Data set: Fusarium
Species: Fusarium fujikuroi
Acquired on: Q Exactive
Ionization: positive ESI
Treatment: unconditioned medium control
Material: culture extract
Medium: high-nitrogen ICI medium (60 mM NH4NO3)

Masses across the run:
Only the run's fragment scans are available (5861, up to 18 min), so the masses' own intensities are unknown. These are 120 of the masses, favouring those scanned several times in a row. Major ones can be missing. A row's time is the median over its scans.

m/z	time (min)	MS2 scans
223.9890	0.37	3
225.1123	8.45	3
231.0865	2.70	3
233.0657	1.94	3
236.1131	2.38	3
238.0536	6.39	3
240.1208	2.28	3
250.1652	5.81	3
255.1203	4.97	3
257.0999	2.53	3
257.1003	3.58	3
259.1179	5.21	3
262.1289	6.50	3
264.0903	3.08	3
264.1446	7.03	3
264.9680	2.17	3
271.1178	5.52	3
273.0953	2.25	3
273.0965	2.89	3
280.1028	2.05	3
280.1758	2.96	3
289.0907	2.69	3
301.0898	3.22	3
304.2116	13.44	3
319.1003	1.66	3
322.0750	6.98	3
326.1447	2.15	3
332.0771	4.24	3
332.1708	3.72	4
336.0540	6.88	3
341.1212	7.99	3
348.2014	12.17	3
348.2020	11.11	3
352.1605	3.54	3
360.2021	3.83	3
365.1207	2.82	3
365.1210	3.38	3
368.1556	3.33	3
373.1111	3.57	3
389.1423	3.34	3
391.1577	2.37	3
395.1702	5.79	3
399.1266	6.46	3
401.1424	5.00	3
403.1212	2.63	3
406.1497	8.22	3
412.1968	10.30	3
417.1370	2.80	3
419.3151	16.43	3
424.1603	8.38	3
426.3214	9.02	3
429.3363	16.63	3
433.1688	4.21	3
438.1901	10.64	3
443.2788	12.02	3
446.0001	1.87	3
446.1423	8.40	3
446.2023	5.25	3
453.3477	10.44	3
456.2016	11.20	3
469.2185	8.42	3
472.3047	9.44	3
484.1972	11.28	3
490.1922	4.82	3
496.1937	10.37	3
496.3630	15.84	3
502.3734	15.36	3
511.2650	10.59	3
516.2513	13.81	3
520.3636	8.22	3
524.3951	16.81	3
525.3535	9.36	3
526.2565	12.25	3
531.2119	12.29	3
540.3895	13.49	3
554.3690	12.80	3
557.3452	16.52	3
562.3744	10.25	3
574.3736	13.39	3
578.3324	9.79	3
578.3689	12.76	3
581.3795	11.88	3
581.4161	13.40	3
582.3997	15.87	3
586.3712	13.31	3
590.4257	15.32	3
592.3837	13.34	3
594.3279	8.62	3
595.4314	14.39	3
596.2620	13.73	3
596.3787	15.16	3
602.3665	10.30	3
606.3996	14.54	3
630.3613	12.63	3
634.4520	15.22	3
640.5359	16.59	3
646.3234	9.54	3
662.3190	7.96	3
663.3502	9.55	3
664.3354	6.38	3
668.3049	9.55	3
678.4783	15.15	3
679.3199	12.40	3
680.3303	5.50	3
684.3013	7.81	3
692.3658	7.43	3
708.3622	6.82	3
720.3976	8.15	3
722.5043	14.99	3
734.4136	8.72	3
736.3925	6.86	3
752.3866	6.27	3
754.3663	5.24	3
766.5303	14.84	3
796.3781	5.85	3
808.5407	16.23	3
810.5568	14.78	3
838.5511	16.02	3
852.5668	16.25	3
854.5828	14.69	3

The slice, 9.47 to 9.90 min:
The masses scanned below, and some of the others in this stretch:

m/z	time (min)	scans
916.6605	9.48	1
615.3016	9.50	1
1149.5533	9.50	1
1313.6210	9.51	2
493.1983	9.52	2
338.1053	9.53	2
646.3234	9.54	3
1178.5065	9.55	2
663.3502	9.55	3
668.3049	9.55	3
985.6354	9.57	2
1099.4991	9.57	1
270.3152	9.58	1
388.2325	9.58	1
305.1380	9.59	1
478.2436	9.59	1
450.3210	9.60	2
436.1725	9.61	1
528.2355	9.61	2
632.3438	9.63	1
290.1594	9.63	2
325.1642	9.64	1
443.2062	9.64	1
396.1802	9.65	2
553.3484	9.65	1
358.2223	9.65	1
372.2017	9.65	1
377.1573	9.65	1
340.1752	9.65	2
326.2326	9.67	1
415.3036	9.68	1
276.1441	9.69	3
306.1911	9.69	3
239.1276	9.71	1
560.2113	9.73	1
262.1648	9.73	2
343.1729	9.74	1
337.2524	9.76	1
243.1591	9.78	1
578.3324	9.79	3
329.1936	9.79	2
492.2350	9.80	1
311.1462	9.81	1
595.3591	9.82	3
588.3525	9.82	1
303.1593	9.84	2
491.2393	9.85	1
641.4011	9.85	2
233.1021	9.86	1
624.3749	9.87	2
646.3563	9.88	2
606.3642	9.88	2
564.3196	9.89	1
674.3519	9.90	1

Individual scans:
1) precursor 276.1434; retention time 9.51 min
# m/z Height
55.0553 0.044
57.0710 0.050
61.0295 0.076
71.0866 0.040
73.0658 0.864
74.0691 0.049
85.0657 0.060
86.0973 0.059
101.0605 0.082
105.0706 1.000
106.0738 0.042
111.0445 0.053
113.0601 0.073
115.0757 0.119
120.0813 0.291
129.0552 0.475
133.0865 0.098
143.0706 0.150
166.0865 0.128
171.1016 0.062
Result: Ion formula probably C12H22NO6+.
Peak formulas, by exact mass: m/z 55.0553 C4H7+; m/z 57.0710 C4H9+; m/z 61.0295 C2H5O2+; m/z 71.0866 C5H11+; m/z 73.0658 C4H9O+; m/z 85.0657 C5H9O+; m/z 101.0605 C5H9O2+; m/z 105.0706 C8H9+; m/z 111.0445 C6H7O2+; m/z 113.0601 C6H9O2+; m/z 115.0757 C6H11O2+; m/z 129.0552 C6H9O3+; m/z 133.0865 C6H13O3+; m/z 166.0865 C9H12NO2+; m/z 171.1016 C9H15O3+

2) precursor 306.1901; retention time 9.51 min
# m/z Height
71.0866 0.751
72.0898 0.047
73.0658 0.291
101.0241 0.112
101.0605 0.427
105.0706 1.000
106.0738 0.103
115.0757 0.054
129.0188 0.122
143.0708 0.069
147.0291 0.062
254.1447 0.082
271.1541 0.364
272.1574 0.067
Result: C14H28NO6+; most likely C14H24O6 as [M+NH4]+. No structure assigned.
Peak formulas, by exact mass: m/z 71.0866 C5H11+; m/z 73.0658 C4H9O+; m/z 101.0241 C4H5O3+; m/z 101.0605 C5H9O2+; m/z 105.0706 C8H9+; m/z 115.0757 C6H11O2+; m/z 129.0188 C5H5O4+; m/z 147.0291 C5H7O5+; m/z 271.1541 C14H23O5+

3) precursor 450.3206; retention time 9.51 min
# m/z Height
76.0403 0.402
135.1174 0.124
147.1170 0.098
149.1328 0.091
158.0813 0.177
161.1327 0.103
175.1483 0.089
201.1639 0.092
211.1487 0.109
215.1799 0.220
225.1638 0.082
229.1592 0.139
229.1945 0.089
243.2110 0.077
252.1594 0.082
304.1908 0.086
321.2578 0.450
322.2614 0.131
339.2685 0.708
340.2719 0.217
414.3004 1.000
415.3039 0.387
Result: Glycoursodeoxycholic acid, CC(CCC(=O)NCC(=O)O)C1CCC2C3C(O)CC4CC(O)CCC4(C)C3CCC12C or a close isomer (C26H43NO5, [M+H]+).
Peak formulas, by exact mass: m/z 76.0403 C2H6NO2+; m/z 135.1174 C10H15+; m/z 147.1170 C11H15+; m/z 149.1328 C11H17+; m/z 158.0813 C7H12NO3+; m/z 161.1327 C12H17+; m/z 175.1483 C13H19+; m/z 201.1639 C15H21+; m/z 211.1487 C16H19+; m/z 215.1799 C16H23+; m/z 225.1638 C17H21+; m/z 229.1592 C16H21O+; m/z 229.1945 C17H25+; m/z 243.2110 C18H27+; m/z 252.1594 C14H22NO3+; m/z 304.1908 C18H26NO3+; m/z 321.2578 C24H33+; m/z 339.2685 C24H35O+; m/z 414.3004 C26H40NO3+
Structure candidates for C26H43NO5 [M+H]+, most likely first: Glycoursodeoxycholic acid, CC(CCC(=O)NCC(=O)O)C1CCC2C3C(O)CC4CC(O)CCC4(C)C3CCC12C (35%); glycodeoxycholic acid, CC(CCC(=O)NCC(=O)O)C1CCC2C3CCC4CC(O)CCC4(C)C3CC(O)C12C (10%); Glycohyodeoxycholic acid, CC(CCC(=O)NCC(=O)O)C1CCC2C3CC(O)C4CC(O)CCC4(C)C3CCC12C (5%); none of these (50%)

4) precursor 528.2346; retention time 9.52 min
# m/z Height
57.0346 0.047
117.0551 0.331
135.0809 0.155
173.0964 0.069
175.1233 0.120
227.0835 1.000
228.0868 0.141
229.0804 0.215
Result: Ion formula probably C26H39ClNO8+. Likely class: Benzene and substituted derivatives.
Peak formulas, by exact mass: m/z 57.0346 C3H5O+; m/z 117.0551 C5H9O3+; m/z 135.0809 C9H11O+; m/z 173.0964 C12H13O+; m/z 227.0835 C12H16ClO2+

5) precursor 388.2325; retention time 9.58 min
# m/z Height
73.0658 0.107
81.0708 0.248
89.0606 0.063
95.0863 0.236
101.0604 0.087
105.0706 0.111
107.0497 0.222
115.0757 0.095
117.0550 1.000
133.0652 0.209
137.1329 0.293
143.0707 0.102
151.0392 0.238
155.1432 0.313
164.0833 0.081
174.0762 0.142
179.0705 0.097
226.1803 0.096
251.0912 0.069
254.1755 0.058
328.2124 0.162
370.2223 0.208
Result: Ion formula probably C19H34NO7+. This spectrum alone may not be enough to confirm it.
Peak formulas, by exact mass: m/z 73.0658 C4H9O+; m/z 81.0708 C6H9+; m/z 89.0606 C4H9O2+; m/z 95.0863 C7H11+; m/z 101.0604 C5H9O2+; m/z 105.0706 C8H9+; m/z 107.0497 C7H7O+; m/z 115.0757 C6H11O2+; m/z 117.0550 C5H9O3+; m/z 133.0652 C9H9O+; m/z 137.1329 C10H17+; m/z 151.0392 C8H7O3+; m/z 155.1432 C10H19O+; m/z 174.0762 C7H12NO4+; m/z 179.0705 C10H11O3+; m/z 226.1803 C13H24NO2+; m/z 254.1755 C14H24NO3+; m/z 328.2124 C17H30NO5+; m/z 370.2223 C19H32NO6+

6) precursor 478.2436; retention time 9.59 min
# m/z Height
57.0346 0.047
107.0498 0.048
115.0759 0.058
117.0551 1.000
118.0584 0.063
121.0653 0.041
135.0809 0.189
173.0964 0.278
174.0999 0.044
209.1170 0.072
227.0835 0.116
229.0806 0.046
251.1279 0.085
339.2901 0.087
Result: Tentatively CC(=O)OCC(O)COc1ccc(C(C)(C)c2ccc(OCC(O)COC(C)=O)cc2)cc1 or a related isomer (C25H32O8, [M+NH4]+). Likely class: Benzene and substituted derivatives.
Peak formulas, by exact mass: m/z 57.0346 C3H5O+; m/z 107.0498 C7H7O+; m/z 115.0759 C6H11O2+; m/z 117.0551 C5H9O3+; m/z 121.0653 C8H9O+; m/z 135.0809 C9H11O+; m/z 173.0964 C12H13O+; m/z 209.1170 C12H17O3+; m/z 251.1279 C14H19O4+
Structure candidates for C25H32O8 [M+NH4]+, most likely first: CC(=O)OCC(O)COc1ccc(C(C)(C)c2ccc(OCC(O)COC(C)=O)cc2)cc1 (23%); CC(=O)OCC(O)COc1ccc(C(C)(C)c2ccc(OCC(CO)OC(C)=O)cc2)cc1 (4%); none of these (73%)

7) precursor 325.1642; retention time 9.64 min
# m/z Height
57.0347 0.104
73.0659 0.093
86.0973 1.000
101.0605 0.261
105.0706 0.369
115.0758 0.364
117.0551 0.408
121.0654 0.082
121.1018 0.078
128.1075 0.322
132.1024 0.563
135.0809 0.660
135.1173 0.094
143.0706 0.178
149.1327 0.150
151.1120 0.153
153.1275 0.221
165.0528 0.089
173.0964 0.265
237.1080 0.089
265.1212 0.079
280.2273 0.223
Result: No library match. Formula: undetermined. Neutral losses: C6H8O6 to 149.1327. Small ions: 151.1120 C10H15O+, 149.1327 C11H17+, 135.1173 C10H15+, 135.0809 C9H11O+, 132.1024 C6H14NO2+, 128.1075 C7H14NO+, 121.1018 C9H13+, 121.0654 C8H9O+, 117.0551 C5H9O3+, 115.0758 C6H11O2+, 105.0706 C8H9+, 101.0605 C5H9O2+, 86.0973 C5H12N+.

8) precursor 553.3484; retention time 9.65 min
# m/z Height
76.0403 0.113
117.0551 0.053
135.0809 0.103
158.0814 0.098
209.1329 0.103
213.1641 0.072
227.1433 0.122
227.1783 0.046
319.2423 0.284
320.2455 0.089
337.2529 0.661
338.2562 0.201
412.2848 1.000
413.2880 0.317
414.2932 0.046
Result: Ion formula probably C29H49N2O8+.

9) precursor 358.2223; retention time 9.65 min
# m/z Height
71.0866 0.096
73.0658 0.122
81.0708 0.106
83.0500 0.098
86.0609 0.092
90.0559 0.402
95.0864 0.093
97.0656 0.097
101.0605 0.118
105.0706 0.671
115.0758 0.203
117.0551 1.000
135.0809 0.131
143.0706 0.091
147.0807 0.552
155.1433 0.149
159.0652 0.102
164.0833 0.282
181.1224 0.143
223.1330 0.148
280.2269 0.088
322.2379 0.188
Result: C18H32NO6+; most likely C18H31NO6 as [M+H]+. No structure assigned.
Peak formulas, by exact mass: m/z 71.0866 C5H11+; m/z 73.0658 C4H9O+; m/z 81.0708 C6H9+; m/z 83.0500 C5H7O+; m/z 86.0609 C4H8NO+; m/z 90.0559 C3H8NO2+; m/z 95.0864 C7H11+; m/z 97.0656 C6H9O+; m/z 101.0605 C5H9O2+; m/z 105.0706 C8H9+; m/z 115.0758 C6H11O2+; m/z 117.0551 C5H9O3+; m/z 135.0809 C9H11O+; m/z 147.0807 C10H11O+; m/z 155.1433 C10H19O+; m/z 159.0652 C7H11O4+; m/z 164.0833 C10H12O2+•; m/z 181.1224 C11H17O2+; m/z 223.1330 C13H19O3+; m/z 280.2269 C17H30NO2+

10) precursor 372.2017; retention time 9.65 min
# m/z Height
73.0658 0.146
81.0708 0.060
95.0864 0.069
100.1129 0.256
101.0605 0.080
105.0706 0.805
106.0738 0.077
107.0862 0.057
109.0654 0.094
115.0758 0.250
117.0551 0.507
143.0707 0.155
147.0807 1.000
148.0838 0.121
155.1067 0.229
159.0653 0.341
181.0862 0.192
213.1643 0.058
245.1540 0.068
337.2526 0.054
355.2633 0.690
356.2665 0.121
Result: Ion formula probably C18H30NO7+. Another ion of the same compound would help confirm this.
Peak formulas, by exact mass: m/z 73.0658 C4H9O+; m/z 81.0708 C6H9+; m/z 95.0864 C7H11+; m/z 100.1129 C6H14N+; m/z 101.0605 C5H9O2+; m/z 105.0706 C8H9+; m/z 107.0862 C8H11+; m/z 109.0654 C7H9O+; m/z 115.0758 C6H11O2+; m/z 117.0551 C5H9O3+; m/z 147.0807 C10H11O+; m/z 155.1067 C9H15O2+; m/z 159.0653 C7H11O4+; m/z 181.0862 C10H13O3+; m/z 213.1643 C16H21+; m/z 245.1540 C16H21O2+

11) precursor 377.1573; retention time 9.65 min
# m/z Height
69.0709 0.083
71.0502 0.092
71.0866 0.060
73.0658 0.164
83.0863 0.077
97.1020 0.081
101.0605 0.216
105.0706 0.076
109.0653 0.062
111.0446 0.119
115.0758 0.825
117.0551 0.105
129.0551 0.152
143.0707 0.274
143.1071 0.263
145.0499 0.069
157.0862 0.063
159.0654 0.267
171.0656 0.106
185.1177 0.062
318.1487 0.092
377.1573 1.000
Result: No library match. Formula candidates: C20H25O7+ 0.21. Small ions: 143.1071 C8H15O2+, 129.0551 C6H9O3+, 117.0551 C5H9O3+, 115.0758 C6H11O2+, 111.0446 C6H7O2+, 109.0653 C7H9O+, 105.0706 C8H9+, 101.0605 C5H9O2+, 97.1020 C7H13+, 83.0863 C6H11+.

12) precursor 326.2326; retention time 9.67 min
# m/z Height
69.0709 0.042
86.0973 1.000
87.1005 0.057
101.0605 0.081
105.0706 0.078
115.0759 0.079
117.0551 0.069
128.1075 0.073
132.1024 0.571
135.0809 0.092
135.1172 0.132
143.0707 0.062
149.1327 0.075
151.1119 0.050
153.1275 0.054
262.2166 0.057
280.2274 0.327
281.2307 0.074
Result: Tentatively N-<9,10-dihydrojasmonoyl>-(S)-isoleucine, CCCCCC1C(=O)CCC1CC(=O)NC(C(=O)O)C(C)CC or a related isomer (C18H31NO4, [M+H]+). Likely class: Carboxylic acids and derivatives.
Peak formulas, by exact mass: m/z 69.0709 C5H9+; m/z 86.0973 C5H12N+; m/z 101.0605 C5H9O2+; m/z 105.0706 C8H9+; m/z 115.0759 C6H11O2+; m/z 117.0551 C5H9O3+; m/z 128.1075 C7H14NO+; m/z 132.1024 C6H14NO2+; m/z 135.0809 C9H11O+; m/z 135.1172 C10H15+; m/z 149.1327 C11H17+; m/z 151.1119 C10H15O+; m/z 153.1275 C10H17O+; m/z 262.2166 C17H28NO+; m/z 280.2274 C17H30NO2+

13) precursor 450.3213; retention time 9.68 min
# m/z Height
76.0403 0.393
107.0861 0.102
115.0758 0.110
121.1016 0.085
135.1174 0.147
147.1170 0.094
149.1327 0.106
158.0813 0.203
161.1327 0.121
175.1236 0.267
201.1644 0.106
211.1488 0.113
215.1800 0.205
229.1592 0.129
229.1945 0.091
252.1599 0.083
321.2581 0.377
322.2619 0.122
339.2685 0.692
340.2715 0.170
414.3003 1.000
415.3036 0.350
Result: Tentative: Glycoursodeoxycholic acid (C26H43NO5, [M+H]+), CC(CCC(=O)NCC(=O)O)C1CCC2C3C(O)CC4CC(O)CCC4(C)C3CCC12C, or a close isomer. Alternative with the same formula: glycodeoxycholic acid (CC(CCC(=O)NCC(=O)O)C1CCC2C3CCC4CC(O)CCC4(C)C3CC(O)C12C). Compound class: Steroids and steroid derivatives.
Peak formulas, by exact mass: m/z 76.0403 C2H6NO2+; m/z 107.0861 C8H11+; m/z 121.1016 C9H13+; m/z 135.1174 C10H15+; m/z 147.1170 C11H15+; m/z 149.1327 C11H17+; m/z 158.0813 C7H12NO3+; m/z 161.1327 C12H17+; m/z 201.1644 C15H21+; m/z 211.1488 C16H19+; m/z 215.1800 C16H23+; m/z 229.1592 C16H21O+; m/z 321.2581 C24H33+; m/z 339.2685 C24H35O+; m/z 414.3003 C26H40NO3+

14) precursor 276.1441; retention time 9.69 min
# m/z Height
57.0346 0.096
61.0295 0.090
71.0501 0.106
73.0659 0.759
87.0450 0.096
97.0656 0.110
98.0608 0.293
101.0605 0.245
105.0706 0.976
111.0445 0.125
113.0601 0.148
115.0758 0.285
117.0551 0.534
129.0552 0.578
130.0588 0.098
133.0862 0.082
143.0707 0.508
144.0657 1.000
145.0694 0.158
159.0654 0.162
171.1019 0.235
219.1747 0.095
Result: Ion formula probably C12H22NO6+.
Peak formulas, by exact mass: m/z 57.0346 C3H5O+; m/z 61.0295 C2H5O2+; m/z 71.0501 C4H7O+; m/z 73.0659 C4H9O+; m/z 87.0450 C4H7O2+; m/z 97.0656 C6H9O+; m/z 101.0605 C5H9O2+; m/z 105.0706 C8H9+; m/z 111.0445 C6H7O2+; m/z 113.0601 C6H9O2+; m/z 115.0758 C6H11O2+; m/z 117.0551 C5H9O3+; m/z 129.0552 C6H9O3+; m/z 133.0862 C6H13O3+; m/z 159.0654 C7H11O4+; m/z 171.1019 C9H15O3+

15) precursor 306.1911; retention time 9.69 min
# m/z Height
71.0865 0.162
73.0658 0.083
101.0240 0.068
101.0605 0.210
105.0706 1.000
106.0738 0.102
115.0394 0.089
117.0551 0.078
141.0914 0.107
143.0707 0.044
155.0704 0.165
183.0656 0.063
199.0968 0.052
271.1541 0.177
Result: C14H28NO6+; most likely C14H24O6 as [M+NH4]+. No structure assigned.
Peak formulas, by exact mass: m/z 71.0865 C5H11+; m/z 73.0658 C4H9O+; m/z 101.0240 C4H5O3+; m/z 101.0605 C5H9O2+; m/z 105.0706 C8H9+; m/z 115.0394 C5H7O3+; m/z 117.0551 C5H9O3+; m/z 141.0914 C8H13O2+; m/z 155.0704 C8H11O3+; m/z 271.1541 C14H23O5+

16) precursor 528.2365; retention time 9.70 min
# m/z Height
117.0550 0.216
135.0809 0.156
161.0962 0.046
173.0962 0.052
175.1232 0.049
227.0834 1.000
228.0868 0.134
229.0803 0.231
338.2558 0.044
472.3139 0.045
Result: Ion formula probably C26H39ClNO8+. Likely class: Benzene and substituted derivatives.
Peak formulas, by exact mass: m/z 117.0550 C5H9O3+; m/z 135.0809 C9H11O+; m/z 161.0962 C11H13O+; m/z 173.0962 C12H13O+; m/z 227.0834 C12H16ClO2+

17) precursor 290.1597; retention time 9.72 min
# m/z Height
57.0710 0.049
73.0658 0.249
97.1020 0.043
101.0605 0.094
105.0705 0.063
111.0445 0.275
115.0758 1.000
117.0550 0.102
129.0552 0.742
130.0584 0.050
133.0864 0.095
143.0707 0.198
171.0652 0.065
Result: C13H24NO6+; most likely C13H20O6 as [M+NH4]+. No structure assigned.
Peak formulas, by exact mass: m/z 73.0658 C4H9O+; m/z 97.1020 C7H13+; m/z 101.0605 C5H9O2+; m/z 105.0705 C8H9+; m/z 111.0445 C6H7O2+; m/z 115.0758 C6H11O2+; m/z 117.0550 C5H9O3+; m/z 129.0552 C6H9O3+; m/z 133.0864 C6H13O3+; m/z 171.0652 C8H11O4+

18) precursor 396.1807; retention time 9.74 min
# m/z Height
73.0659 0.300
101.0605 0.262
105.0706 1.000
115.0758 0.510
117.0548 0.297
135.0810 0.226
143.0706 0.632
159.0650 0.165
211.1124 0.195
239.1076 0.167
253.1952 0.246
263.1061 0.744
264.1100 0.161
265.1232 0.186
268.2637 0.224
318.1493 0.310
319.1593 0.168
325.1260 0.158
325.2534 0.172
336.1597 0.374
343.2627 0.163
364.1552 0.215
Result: Ion formula C23H26NO5+; adduct and structure open.
Peak formulas, by exact mass: m/z 73.0659 C4H9O+; m/z 101.0605 C5H9O2+; m/z 105.0706 C8H9+; m/z 115.0758 C6H11O2+; m/z 117.0548 C5H9O3+; m/z 135.0810 C9H11O+; m/z 159.0650 C7H11O4+; m/z 211.1124 C15H15O+; m/z 239.1076 C16H15O2+; m/z 263.1061 C18H15O2+; m/z 265.1232 C18H17O2+; m/z 318.1493 C21H20NO2+; m/z 336.1597 C21H22NO3+; m/z 364.1552 C22H22NO4+

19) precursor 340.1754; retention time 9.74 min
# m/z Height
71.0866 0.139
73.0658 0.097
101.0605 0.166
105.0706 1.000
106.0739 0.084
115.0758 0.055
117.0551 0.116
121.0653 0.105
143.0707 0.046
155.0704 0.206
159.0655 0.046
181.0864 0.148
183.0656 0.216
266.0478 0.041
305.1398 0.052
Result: C17H26NO6+; most likely C17H22O6 as [M+NH4]+. No structure assigned.
Peak formulas, by exact mass: m/z 71.0866 C5H11+; m/z 73.0658 C4H9O+; m/z 101.0605 C5H9O2+; m/z 105.0706 C8H9+; m/z 115.0758 C6H11O2+; m/z 117.0551 C5H9O3+; m/z 121.0653 C8H9O+; m/z 155.0704 C8H11O3+; m/z 159.0655 C7H11O4+; m/z 181.0864 C10H13O3+; m/z 183.0656 C9H11O4+; m/z 305.1398 C17H21O5+

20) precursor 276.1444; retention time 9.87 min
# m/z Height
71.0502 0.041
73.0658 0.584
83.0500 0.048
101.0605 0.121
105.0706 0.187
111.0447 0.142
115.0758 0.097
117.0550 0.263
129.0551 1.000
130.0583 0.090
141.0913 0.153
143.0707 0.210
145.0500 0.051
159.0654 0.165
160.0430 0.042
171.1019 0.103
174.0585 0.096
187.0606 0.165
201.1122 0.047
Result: C12H22NO6+; most likely C12H18O6 as [M+NH4]+. No structure assigned.
Peak formulas, by exact mass: m/z 71.0502 C4H7O+; m/z 73.0658 C4H9O+; m/z 83.0500 C5H7O+; m/z 101.0605 C5H9O2+; m/z 105.0706 C8H9+; m/z 111.0447 C6H7O2+; m/z 115.0758 C6H11O2+; m/z 117.0550 C5H9O3+; m/z 129.0551 C6H9O3+; m/z 141.0913 C8H13O2+; m/z 145.0500 C6H9O4+; m/z 159.0654 C7H11O4+; m/z 171.1019 C9H15O3+; m/z 187.0606 C8H11O5+; m/z 201.1122 C10H17O4+

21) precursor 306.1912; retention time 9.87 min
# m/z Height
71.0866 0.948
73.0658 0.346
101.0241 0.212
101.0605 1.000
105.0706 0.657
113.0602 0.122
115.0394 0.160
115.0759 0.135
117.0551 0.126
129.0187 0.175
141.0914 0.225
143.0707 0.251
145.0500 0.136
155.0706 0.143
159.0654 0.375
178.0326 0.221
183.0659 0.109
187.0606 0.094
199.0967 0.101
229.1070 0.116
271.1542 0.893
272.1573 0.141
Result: C14H28NO6+; most likely C14H24O6 as [M+NH4]+. No structure assigned.
Peak formulas, by exact mass: m/z 71.0866 C5H11+; m/z 73.0658 C4H9O+; m/z 101.0241 C4H5O3+; m/z 101.0605 C5H9O2+; m/z 105.0706 C8H9+; m/z 113.0602 C6H9O2+; m/z 115.0394 C5H7O3+; m/z 115.0759 C6H11O2+; m/z 117.0551 C5H9O3+; m/z 129.0187 C5H5O4+; m/z 141.0914 C8H13O2+; m/z 145.0500 C6H9O4+; m/z 155.0706 C8H11O3+; m/z 159.0654 C7H11O4+; m/z 229.1070 C11H17O5+; m/z 271.1542 C14H23O5+

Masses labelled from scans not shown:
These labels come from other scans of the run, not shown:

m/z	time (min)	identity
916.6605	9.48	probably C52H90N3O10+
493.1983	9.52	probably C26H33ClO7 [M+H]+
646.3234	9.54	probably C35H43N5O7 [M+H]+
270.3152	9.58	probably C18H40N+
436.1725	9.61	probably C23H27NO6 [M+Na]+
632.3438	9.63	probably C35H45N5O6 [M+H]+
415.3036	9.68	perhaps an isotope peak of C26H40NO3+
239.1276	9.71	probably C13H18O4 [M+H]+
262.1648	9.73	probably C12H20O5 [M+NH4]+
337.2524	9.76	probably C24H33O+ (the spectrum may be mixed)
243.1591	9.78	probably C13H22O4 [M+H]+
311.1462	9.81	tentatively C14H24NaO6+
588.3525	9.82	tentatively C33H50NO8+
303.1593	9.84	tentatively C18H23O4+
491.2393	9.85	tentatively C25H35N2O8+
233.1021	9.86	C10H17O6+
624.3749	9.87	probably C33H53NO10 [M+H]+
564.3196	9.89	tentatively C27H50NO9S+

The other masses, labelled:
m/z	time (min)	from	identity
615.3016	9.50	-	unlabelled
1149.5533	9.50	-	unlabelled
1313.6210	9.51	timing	probably [2M+Na]+ of the molecule that gives 646.3234 (C35H43N5O7)
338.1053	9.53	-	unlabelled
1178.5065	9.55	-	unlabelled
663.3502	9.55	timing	probably [M+NH4]+ of the molecule that gives 646.3234 (C35H43N5O7)
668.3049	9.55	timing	probably [M+Na]+ of the molecule that gives 646.3234 (C35H43N5O7)
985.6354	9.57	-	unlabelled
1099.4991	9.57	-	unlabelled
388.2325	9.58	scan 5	tentatively C19H34NO7+
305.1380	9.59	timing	probably [M+H-H2O]+ of the molecule that gives 340.1752 (C17H22O6)
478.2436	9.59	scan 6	tentatively CC(=O)OCC(O)COc1ccc(C(C)(C)c2ccc(OCC(O)COC(C)=O)cc2)cc1 or an isomer, C25H32O8 [M+NH4]+, usually a lab contaminant
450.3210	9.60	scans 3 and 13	Glycoursodeoxycholic acid or an isomer, C26H43NO5 [M+H]+
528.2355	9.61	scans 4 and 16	tentatively C26H39ClNO8+
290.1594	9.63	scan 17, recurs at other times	probably C13H20O6 [M+NH4]+ (perhaps background, or a peak's tail)
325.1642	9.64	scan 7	unlabelled
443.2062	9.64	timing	probably [M+H-H2O]+ of the molecule that gives 478.2436 (C25H32O8), usually a lab contaminant
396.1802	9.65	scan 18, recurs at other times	C23H26NO5+ (perhaps background, or a peak's tail)
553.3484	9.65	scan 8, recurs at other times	tentatively C29H49N2O8+ (perhaps background, or a peak's tail)
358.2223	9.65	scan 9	probably C18H31NO6 [M+H]+
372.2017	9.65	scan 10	tentatively C18H30NO7+
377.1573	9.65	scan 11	unlabelled
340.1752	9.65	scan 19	probably C17H22O6 [M+NH4]+
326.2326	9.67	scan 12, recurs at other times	tentatively N-<9,10-dihydrojasmonoyl>-(S)-isoleucine or an isomer, C18H31NO4 [M+H]+ (perhaps background, or a peak's tail)
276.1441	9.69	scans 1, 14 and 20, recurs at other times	probably C12H18O6 [M+NH4]+ (perhaps background, or a peak's tail)
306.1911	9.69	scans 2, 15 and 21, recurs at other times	probably C14H24O6 [M+NH4]+ (perhaps background, or a peak's tail)
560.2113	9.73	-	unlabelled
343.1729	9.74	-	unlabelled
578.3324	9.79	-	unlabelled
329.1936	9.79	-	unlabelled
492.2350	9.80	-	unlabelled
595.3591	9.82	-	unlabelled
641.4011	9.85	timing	probably [M+NH4]+ of the molecule that gives 624.3749 (C33H53NO10)
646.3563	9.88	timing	probably [M+Na]+ of the molecule that gives 624.3749 (C33H53NO10)
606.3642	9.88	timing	probably [M+H-H2O]+ of the molecule that gives 624.3749 (C33H53NO10)
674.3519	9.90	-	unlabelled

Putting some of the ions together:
- At 9.54 min, 4 masses probably come from one molecule, C35H43N5O7: 646.3234 [M+H]+, 668.3049 [M+Na]+, 663.3502 [M+NH4]+ and 1313.6210 [2M+Na]+.
- At 9.59 min, 2 masses probably come from one molecule, tentatively CC(=O)OCC(O)COc1ccc(C(C)(C)c2ccc(OCC(O)COC(C)=O)cc2)cc1 or an isomer (C25H32O8), usually a lab contaminant: 478.2436 [M+NH4]+ and 443.2062 [M+H-H2O]+.
- At 9.65 min, 2 masses probably come from one molecule, C17H22O6: 340.1752 [M+NH4]+ and 305.1380 [M+H-H2O]+.
- At 9.87 min, 4 masses probably come from one molecule, C33H53NO10: 624.3749 [M+H]+, 646.3563 [M+Na]+, 641.4011 [M+NH4]+ and 606.3642 [M+H-H2O]+.